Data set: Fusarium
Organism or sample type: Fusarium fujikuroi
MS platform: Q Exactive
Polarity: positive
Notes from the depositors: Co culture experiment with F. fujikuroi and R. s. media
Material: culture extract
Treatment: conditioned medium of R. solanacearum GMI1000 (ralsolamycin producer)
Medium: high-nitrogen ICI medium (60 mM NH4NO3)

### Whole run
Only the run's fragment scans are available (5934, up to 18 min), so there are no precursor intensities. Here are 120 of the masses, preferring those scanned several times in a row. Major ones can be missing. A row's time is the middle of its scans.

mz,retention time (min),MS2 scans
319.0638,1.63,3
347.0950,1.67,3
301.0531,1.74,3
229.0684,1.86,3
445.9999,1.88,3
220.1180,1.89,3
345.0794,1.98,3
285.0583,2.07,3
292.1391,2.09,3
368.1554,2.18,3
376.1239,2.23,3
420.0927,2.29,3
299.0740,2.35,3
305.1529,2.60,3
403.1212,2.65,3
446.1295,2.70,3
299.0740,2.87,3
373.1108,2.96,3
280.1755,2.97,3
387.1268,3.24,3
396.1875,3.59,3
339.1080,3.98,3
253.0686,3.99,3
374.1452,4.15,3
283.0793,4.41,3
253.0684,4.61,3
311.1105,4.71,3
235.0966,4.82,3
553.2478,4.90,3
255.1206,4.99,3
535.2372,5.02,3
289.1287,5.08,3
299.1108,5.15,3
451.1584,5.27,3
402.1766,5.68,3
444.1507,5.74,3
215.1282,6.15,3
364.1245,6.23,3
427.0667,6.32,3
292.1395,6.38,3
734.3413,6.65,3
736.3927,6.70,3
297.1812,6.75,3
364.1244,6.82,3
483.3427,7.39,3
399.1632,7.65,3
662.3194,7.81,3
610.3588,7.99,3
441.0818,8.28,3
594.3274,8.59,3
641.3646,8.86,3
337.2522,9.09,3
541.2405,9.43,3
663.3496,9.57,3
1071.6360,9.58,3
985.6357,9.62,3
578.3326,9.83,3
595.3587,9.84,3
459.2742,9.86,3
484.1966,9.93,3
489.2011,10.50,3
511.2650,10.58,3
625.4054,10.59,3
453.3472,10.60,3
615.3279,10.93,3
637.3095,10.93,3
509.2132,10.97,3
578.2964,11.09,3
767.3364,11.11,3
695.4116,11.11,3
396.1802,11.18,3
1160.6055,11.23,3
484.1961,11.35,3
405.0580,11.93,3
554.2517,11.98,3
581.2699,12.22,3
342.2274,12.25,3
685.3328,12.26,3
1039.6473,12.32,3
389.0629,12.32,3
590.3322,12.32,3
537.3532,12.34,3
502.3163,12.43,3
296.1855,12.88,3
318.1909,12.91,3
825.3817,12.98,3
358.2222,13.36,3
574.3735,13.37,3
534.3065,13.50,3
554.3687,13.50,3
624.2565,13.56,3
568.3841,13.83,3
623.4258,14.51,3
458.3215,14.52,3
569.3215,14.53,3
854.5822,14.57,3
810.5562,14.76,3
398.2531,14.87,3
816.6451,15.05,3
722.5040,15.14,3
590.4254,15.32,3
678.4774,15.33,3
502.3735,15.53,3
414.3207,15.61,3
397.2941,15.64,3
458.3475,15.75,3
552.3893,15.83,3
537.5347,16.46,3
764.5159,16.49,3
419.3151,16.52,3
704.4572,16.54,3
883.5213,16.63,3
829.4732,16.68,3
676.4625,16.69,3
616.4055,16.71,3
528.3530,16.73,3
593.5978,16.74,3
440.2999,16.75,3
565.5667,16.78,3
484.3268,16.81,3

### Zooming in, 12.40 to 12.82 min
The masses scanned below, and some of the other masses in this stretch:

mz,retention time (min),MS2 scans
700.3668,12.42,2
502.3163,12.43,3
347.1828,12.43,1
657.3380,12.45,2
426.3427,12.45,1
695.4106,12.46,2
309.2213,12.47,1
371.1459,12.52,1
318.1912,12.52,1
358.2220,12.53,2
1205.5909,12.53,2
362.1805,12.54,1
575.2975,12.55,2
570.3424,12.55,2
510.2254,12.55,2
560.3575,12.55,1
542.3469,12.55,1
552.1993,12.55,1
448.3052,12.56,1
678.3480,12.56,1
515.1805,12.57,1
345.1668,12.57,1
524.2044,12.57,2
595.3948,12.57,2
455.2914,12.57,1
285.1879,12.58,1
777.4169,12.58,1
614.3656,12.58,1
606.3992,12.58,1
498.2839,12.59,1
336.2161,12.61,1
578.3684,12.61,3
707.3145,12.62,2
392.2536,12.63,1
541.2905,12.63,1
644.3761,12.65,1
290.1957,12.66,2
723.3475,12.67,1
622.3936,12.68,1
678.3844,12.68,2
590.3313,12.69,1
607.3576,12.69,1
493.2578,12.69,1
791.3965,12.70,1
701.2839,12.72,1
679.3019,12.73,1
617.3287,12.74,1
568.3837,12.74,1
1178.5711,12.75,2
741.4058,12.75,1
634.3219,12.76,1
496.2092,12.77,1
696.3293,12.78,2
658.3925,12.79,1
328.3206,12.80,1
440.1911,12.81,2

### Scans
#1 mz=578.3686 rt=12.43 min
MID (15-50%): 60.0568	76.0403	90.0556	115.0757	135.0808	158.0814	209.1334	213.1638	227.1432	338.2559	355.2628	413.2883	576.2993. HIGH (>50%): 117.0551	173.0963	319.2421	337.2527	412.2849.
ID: Ion formula probably C32H52NO8+.
Peaks:
- 412.2849 C26H38NO3+
- 355.2628 C24H35O2+
- 337.2527 C24H33O+
- 227.1432 C16H19O+
- 213.1638 C16H21+
- 209.1334 C16H17+
- 173.0963 C12H13O+
- 158.0814 C7H12NO3+
- 135.0808 C9H11O+
- 117.0551 C5H9O3+
- 115.0757 C6H11O2+
- 90.0556 C3H8NO2+
- 76.0403 C2H6NO2+

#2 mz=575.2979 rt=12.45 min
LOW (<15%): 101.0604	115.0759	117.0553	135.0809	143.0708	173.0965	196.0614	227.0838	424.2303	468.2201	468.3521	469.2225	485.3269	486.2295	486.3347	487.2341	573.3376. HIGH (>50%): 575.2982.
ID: Fragments with one fitting formula: 135.0809 C9H11O+, 117.0553 C5H9O3+, 115.0759 C6H11O2+, 101.0604 C5H9O2+. No confident formula. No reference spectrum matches.

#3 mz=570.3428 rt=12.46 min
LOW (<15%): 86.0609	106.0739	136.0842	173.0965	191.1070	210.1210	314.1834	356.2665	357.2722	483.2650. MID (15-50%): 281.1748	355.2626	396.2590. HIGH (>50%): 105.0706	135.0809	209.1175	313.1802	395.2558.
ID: Fragments with one fitting formula: 135.0809 C9H11O+, 105.0706 C8H9+, 86.0609 C4H8NO+. No confident formula. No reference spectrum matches.

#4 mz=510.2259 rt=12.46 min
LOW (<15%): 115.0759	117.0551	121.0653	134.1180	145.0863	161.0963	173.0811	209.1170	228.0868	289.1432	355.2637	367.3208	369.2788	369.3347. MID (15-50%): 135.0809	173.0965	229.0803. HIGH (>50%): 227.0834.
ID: Ion formula probably C26H37ClNO7+.
Peaks:
- 369.2788 C25H37O2+
- 355.2637 C24H35O2+
- 289.1432 C17H21O4+
- 227.0834 C12H16ClO2+
- 209.1170 C12H17O3+
- 173.0965 C12H13O+
- 173.0811 C8H13O4+
- 161.0963 C11H13O+
- 145.0863 C7H13O3+
- 135.0809 C9H11O+
- 121.0653 C8H9O+
- 117.0551 C5H9O3+
- 115.0759 C6H11O2+

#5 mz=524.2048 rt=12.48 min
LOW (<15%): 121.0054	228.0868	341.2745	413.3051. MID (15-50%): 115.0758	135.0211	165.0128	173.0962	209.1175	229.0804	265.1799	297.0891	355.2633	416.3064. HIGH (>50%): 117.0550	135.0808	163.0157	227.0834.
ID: Fragments with one fitting formula: 135.0808 C9H11O+, 117.0550 C5H9O3+, 115.0758 C6H11O2+. No confident formula. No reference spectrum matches.

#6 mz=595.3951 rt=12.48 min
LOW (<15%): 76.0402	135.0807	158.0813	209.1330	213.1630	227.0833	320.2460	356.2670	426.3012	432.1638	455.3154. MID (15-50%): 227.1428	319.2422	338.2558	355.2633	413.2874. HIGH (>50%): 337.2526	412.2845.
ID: Ion formula probably C32H55N2O8+.
Peaks:
- 455.3154 C29H43O4+
- 412.2845 C23H40O6+•
- 355.2633 C24H35O2+
- 319.2422 C24H31+
- 227.1428 C16H19O+
- 209.1330 C16H17+
- 158.0813 C7H12NO3+
- 135.0807 C9H11O+
- 76.0402 C2H6NO2+

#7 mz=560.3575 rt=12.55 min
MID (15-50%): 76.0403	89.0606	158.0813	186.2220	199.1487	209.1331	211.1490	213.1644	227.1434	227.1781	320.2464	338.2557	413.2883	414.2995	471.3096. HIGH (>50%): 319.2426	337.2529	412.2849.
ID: Ion formula probably C32H50NO7+.
Peaks:
- 412.2849 C26H38NO3+
- 337.2529 C24H33O+
- 319.2426 C24H31+
- 227.1434 C16H19O+
- 213.1644 C16H21+
- 211.1490 C16H19+
- 209.1331 C16H17+
- 199.1487 C15H19+
- 186.2220 C12H28N+
- 158.0813 C7H12NO3+
- 76.0403 C2H6NO2+

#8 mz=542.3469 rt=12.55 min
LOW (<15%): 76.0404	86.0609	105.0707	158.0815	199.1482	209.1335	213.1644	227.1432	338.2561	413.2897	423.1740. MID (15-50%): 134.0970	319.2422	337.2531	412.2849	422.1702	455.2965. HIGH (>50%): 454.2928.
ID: Fragments with one fitting formula: 158.0815 C7H12NO3+, 134.0970 C9H12N+, 105.0707 C8H9+, 86.0609 C4H8NO+. No confident formula. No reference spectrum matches.

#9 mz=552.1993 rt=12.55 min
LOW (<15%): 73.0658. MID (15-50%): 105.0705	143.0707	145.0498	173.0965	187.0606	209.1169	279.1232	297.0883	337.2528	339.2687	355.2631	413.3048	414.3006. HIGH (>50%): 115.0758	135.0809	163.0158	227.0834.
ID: Fragments with one fitting formula: 135.0809 C9H11O+, 115.0758 C6H11O2+, 105.0705 C8H9+. No confident formula. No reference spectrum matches.

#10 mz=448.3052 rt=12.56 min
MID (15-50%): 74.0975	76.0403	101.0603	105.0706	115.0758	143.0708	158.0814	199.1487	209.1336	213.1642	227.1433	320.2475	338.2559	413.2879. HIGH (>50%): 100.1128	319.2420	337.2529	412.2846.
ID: Likely glycocholic acid, CC(CCC(=O)NCC(=O)O)C1CCC2C3C(O)CC4CC(O)CCC4(C)C3CC(O)C12C or a close isomer (C26H43NO6, [M+H-H2O]+).
Peaks:
- 412.2846 C26H38NO3+
- 337.2529 C24H33O+
- 319.2420 C24H31+
- 227.1433 C16H19O+
- 213.1642 C16H21+
- 209.1336 C16H17+
- 199.1487 C15H19+
- 158.0814 C7H12NO3+
- 115.0758 C6H11O2+
- 105.0706 C8H9+
- 101.0603 C5H9O2+
- 100.1128 C6H14N+
- 76.0403 C2H6NO2+
- 74.0975 C4H12N+

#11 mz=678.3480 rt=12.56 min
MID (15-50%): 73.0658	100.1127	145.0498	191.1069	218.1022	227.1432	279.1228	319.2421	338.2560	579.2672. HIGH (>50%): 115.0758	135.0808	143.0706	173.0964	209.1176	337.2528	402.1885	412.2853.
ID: Ranked ion formulas (unconfirmed): C35H52NO12+ 0.52. Under C35H52NO12+: assigned ions: 412.2853 C26H38NO3+, 337.2528 C24H33O+, 319.2421 C24H31+, 279.1228 C15H19O5+, 227.1432 C16H19O+, 218.1022 C9H16NO5+, 209.1176 C12H17O3+, 191.1069 C12H15O2+, 173.0964 C12H13O+, 145.0498 C6H9O4+, 135.0808 C9H11O+, 115.0758 C6H11O2+, 73.0658 C4H9O+. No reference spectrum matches.

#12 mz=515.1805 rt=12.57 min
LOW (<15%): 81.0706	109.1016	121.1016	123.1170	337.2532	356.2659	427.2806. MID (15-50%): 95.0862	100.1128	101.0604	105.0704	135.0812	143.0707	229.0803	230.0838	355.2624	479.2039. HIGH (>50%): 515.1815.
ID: Fragments with one fitting formula: 135.0812 C9H11O+, 123.1170 C9H15+, 121.1016 C9H13+, 109.1016 C8H13+, 105.0704 C8H9+, 101.0604 C5H9O2+, 100.1128 C6H14N+, 95.0862 C7H11+, 81.0706 C6H9+. No confident formula. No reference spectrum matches.

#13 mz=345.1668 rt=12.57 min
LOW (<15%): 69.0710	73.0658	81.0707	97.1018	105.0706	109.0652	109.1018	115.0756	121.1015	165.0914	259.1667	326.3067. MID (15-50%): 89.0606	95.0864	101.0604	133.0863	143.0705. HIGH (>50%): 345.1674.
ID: Ion formula probably C18H26NaO5+. Another ion of the same compound would help confirm this.
Peaks:
- 345.1674 C18H26NaO5+ precursor
- 259.1667 C15H24NaO2+
- 165.0914 C10H13O2+
- 121.1015 C9H13+
- 115.0756 C6H11O2+
- 109.1018 C8H13+
- 109.0652 C7H9O+
- 105.0706 C8H9+
- 101.0604 C5H9O2+
- 97.1018 C7H13+
- 95.0864 C7H11+
- 81.0707 C6H9+
- 73.0658 C4H9O+
- 69.0710 C5H9+

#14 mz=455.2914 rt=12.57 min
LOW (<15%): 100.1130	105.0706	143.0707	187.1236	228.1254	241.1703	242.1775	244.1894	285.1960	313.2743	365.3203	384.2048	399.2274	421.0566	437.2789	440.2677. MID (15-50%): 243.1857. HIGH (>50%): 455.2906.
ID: Fragments with one fitting formula: 105.0706 C8H9+, 100.1130 C6H14N+. Ranked ion formulas (unconfirmed): C27H39N2O4+ 0.32. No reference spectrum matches.

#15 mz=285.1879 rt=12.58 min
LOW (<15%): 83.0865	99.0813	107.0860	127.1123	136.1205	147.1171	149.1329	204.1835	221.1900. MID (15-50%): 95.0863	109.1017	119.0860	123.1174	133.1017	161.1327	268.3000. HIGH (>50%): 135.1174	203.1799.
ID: Fragments with one fitting formula: 149.1329 C11H17+, 135.1174 C10H15+, 127.1123 C8H15O+, 123.1174 C9H15+, 109.1017 C8H13+, 107.0860 C8H11+, 99.0813 C6H11O+, 95.0863 C7H11+, 83.0865 C6H11+. Ranked ion formulas (unconfirmed): C16H29O2S+ 0.24. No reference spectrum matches.

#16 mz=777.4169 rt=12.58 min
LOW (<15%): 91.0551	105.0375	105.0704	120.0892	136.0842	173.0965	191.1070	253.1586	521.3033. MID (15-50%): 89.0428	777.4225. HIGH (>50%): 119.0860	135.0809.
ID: Fragments with one fitting formula: 135.0809 C9H11O+, 119.0860 C9H11+, 91.0551 C7H7+. No confident formula. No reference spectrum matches.

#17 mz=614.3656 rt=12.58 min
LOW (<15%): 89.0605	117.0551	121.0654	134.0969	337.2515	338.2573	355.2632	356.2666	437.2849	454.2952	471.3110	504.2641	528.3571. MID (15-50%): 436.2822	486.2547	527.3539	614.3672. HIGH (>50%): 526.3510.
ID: Fragments with one fitting formula: 134.0969 C9H12N+, 121.0654 C8H9O+, 117.0551 C5H9O3+, 89.0605 C4H9O2+. No confident formula. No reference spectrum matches.

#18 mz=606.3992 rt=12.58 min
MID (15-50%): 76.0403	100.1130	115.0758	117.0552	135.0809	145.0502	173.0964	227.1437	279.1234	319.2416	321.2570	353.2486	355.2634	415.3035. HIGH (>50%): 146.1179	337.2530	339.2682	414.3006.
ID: Ion formula probably C34H56NO8+.
Peaks:
- 414.3006 C26H40NO3+
- 355.2634 C24H35O2+
- 353.2486 C24H33O2+
- 339.2682 C24H35O+
- 337.2530 C24H33O+
- 279.1234 C15H19O5+
- 227.1437 C16H19O+
- 173.0964 C12H13O+
- 146.1179 C7H16NO2+
- 145.0502 C6H9O4+
- 135.0809 C9H11O+
- 117.0552 C5H9O3+
- 115.0758 C6H11O2+
- 100.1130 C6H14N+
- 76.0403 C2H6NO2+

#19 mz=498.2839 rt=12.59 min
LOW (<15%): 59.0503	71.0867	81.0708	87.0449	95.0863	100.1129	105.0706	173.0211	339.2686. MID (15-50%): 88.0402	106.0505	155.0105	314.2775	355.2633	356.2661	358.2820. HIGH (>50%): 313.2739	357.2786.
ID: A weak lead: LPS 16:0, C22H44NO9P, [M+H]+.
Peaks:
- 355.2633 C17H40O5P+
- 313.2739 C19H37O3+
- 173.0211 C3H10O6P+
- 155.0105 C3H8O5P+
- 106.0505 C3H8NO3+
- 105.0706 C8H9+
- 100.1129 C6H14N+
- 95.0863 C7H11+
- 88.0402 C3H6NO2+
- 87.0449 C4H7O2+
- 81.0708 C6H9+
- 71.0867 C5H11+
- 59.0503 C3H7O+

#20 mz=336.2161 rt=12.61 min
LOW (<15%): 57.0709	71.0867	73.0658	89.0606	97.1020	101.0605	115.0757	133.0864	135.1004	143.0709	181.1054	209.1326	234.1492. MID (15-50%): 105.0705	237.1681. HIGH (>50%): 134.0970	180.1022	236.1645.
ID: Likely formula C19H29NO4 ([M+H]+, ion C19H30NO4+).
Peaks:
- 236.1645 C14H22NO2+
- 180.1022 C10H14NO2+
- 134.0970 C9H12N+
- 115.0757 C6H11O2+
- 105.0705 C8H9+
- 97.1020 C7H13+
- 71.0867 C5H11+
Candidates for C19H29NO4 [M+H]+, with the chance of each:
- CC(C)(C)OC(=O)NC(CC(=O)O)Cc1ccc(C(C)(C)C)cc1 (0.20)
- something else (0.80)

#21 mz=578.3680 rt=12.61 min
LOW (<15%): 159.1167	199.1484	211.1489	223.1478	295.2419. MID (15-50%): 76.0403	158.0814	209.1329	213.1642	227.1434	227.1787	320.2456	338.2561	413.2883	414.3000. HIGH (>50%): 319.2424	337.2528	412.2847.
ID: Likely formula C32H51NO8 ([M+H]+, ion C32H52NO8+).
Peaks:
- 414.3000 C26H40NO3+
- 412.2847 C26H38NO3+
- 337.2528 C24H33O+
- 295.2419 C22H31+
- 227.1434 C16H19O+
- 213.1642 C16H21+
- 211.1489 C16H19+
- 209.1329 C16H17+
- 199.1484 C15H19+
- 159.1167 C12H15+
- 158.0814 C7H12NO3+
- 76.0403 C2H6NO2+

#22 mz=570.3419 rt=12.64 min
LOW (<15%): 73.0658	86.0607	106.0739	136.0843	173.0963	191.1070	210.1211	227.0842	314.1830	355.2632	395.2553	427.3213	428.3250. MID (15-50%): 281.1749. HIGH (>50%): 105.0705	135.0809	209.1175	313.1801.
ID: Fragments with one fitting formula: 135.0809 C9H11O+, 105.0705 C8H9+, 86.0607 C4H8NO+. No confident formula. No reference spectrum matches.

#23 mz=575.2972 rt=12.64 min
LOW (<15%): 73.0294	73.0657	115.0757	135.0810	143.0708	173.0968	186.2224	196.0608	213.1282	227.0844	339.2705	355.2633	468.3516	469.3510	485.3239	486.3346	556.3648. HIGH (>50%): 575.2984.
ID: Fragments with one fitting formula: 135.0810 C9H11O+, 115.0757 C6H11O2+, 73.0657 C4H9O+. No confident formula. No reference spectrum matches.

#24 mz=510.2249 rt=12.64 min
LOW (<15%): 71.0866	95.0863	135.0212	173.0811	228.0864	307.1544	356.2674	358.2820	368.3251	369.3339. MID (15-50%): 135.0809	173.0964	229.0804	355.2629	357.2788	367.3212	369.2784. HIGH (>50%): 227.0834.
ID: Ion formula probably C26H37ClNO7+.
Peaks:
- 369.2784 C25H37O2+
- 357.2788 C24H37O2+
- 355.2629 C24H35O2+
- 307.1544 C17H23O5+
- 227.0834 C12H16ClO2+
- 173.0964 C12H13O+
- 173.0811 C8H13O4+
- 135.0809 C9H11O+
- 135.0212 C5H8ClO2+
- 95.0863 C7H11+
- 71.0866 C5H11+

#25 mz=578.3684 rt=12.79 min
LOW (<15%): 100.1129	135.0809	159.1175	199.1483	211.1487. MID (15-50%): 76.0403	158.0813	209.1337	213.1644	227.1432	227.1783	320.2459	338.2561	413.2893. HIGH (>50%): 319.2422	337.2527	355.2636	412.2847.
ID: Likely formula C32H51NO8 ([M+H]+, ion C32H52NO8+).
Peaks:
- 412.2847 C26H38NO3+
- 355.2636 C24H35O2+
- 337.2527 C24H33O+
- 227.1432 C16H19O+
- 213.1644 C16H21+
- 211.1487 C16H19+
- 209.1337 C16H17+
- 199.1483 C15H19+
- 159.1175 C12H15+
- 158.0813 C7H12NO3+
- 135.0809 C9H11O+
- 100.1129 C6H14N+
- 76.0403 C2H6NO2+

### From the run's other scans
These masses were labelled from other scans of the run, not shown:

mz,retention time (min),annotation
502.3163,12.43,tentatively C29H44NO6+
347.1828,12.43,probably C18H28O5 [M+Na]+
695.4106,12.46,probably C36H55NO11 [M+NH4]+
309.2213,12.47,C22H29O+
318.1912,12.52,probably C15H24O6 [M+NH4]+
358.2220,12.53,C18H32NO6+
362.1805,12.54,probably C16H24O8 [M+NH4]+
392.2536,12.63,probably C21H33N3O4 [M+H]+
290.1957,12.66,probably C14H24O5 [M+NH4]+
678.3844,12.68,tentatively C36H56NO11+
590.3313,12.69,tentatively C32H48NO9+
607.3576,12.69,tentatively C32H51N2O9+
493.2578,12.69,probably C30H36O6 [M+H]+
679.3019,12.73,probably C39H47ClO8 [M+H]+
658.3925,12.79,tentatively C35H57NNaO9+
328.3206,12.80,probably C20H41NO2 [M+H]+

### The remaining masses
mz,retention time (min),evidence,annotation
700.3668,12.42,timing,probably [M+Na]+ of the molecule that gives 695.4106 (C36H55NO11)
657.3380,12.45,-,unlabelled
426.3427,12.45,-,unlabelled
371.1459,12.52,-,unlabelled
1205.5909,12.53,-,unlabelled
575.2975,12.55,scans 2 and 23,unlabelled
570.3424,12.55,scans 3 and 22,unlabelled
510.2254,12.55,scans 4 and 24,tentatively C26H37ClNO7+
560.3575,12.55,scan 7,tentatively C32H50NO7+
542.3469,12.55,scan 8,unlabelled
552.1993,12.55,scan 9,unlabelled
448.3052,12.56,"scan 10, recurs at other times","likely glycocholic acid or an isomer, C26H43NO6 [M+H-H2O]+ (perhaps background, or a peak's tail)"
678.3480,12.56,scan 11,unlabelled
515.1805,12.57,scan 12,unlabelled
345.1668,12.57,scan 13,tentatively C18H26NaO5+
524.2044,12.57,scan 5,unlabelled
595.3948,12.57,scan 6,tentatively C32H55N2O8+
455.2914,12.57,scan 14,unlabelled
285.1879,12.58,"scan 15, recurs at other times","unlabelled (perhaps background, or a peak's tail)"
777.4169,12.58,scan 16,unlabelled
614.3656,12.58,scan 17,unlabelled
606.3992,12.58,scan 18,tentatively C34H56NO8+
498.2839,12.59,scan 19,"tentatively LPS 16:0, C22H44NO9P [M+H]+"
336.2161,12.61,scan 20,probably C19H29NO4 [M+H]+
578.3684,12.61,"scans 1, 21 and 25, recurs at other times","probably C32H51NO8 [M+H]+ (perhaps background, or a peak's tail)"
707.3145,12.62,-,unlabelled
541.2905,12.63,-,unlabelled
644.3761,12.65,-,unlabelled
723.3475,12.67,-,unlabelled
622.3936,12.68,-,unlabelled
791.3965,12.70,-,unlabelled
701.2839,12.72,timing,probably [M+Na]+ of the molecule that gives 679.3019 (C39H47ClO8)
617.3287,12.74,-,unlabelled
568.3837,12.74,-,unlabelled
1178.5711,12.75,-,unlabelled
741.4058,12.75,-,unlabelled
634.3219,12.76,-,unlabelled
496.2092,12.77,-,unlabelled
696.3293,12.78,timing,probably [M+NH4]+ of the molecule that gives 679.3019 (C39H47ClO8)
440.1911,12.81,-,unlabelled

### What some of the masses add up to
- At 12.46 min, 2 masses probably come from one molecule, C36H55NO11: 695.4106 [M+NH4]+ and 700.3668 [M+Na]+.
- At 12.73 min, 3 masses probably come from one molecule, C39H47ClO8: 679.3019 [M+H]+, 701.2839 [M+Na]+ and 696.3293 [M+NH4]+.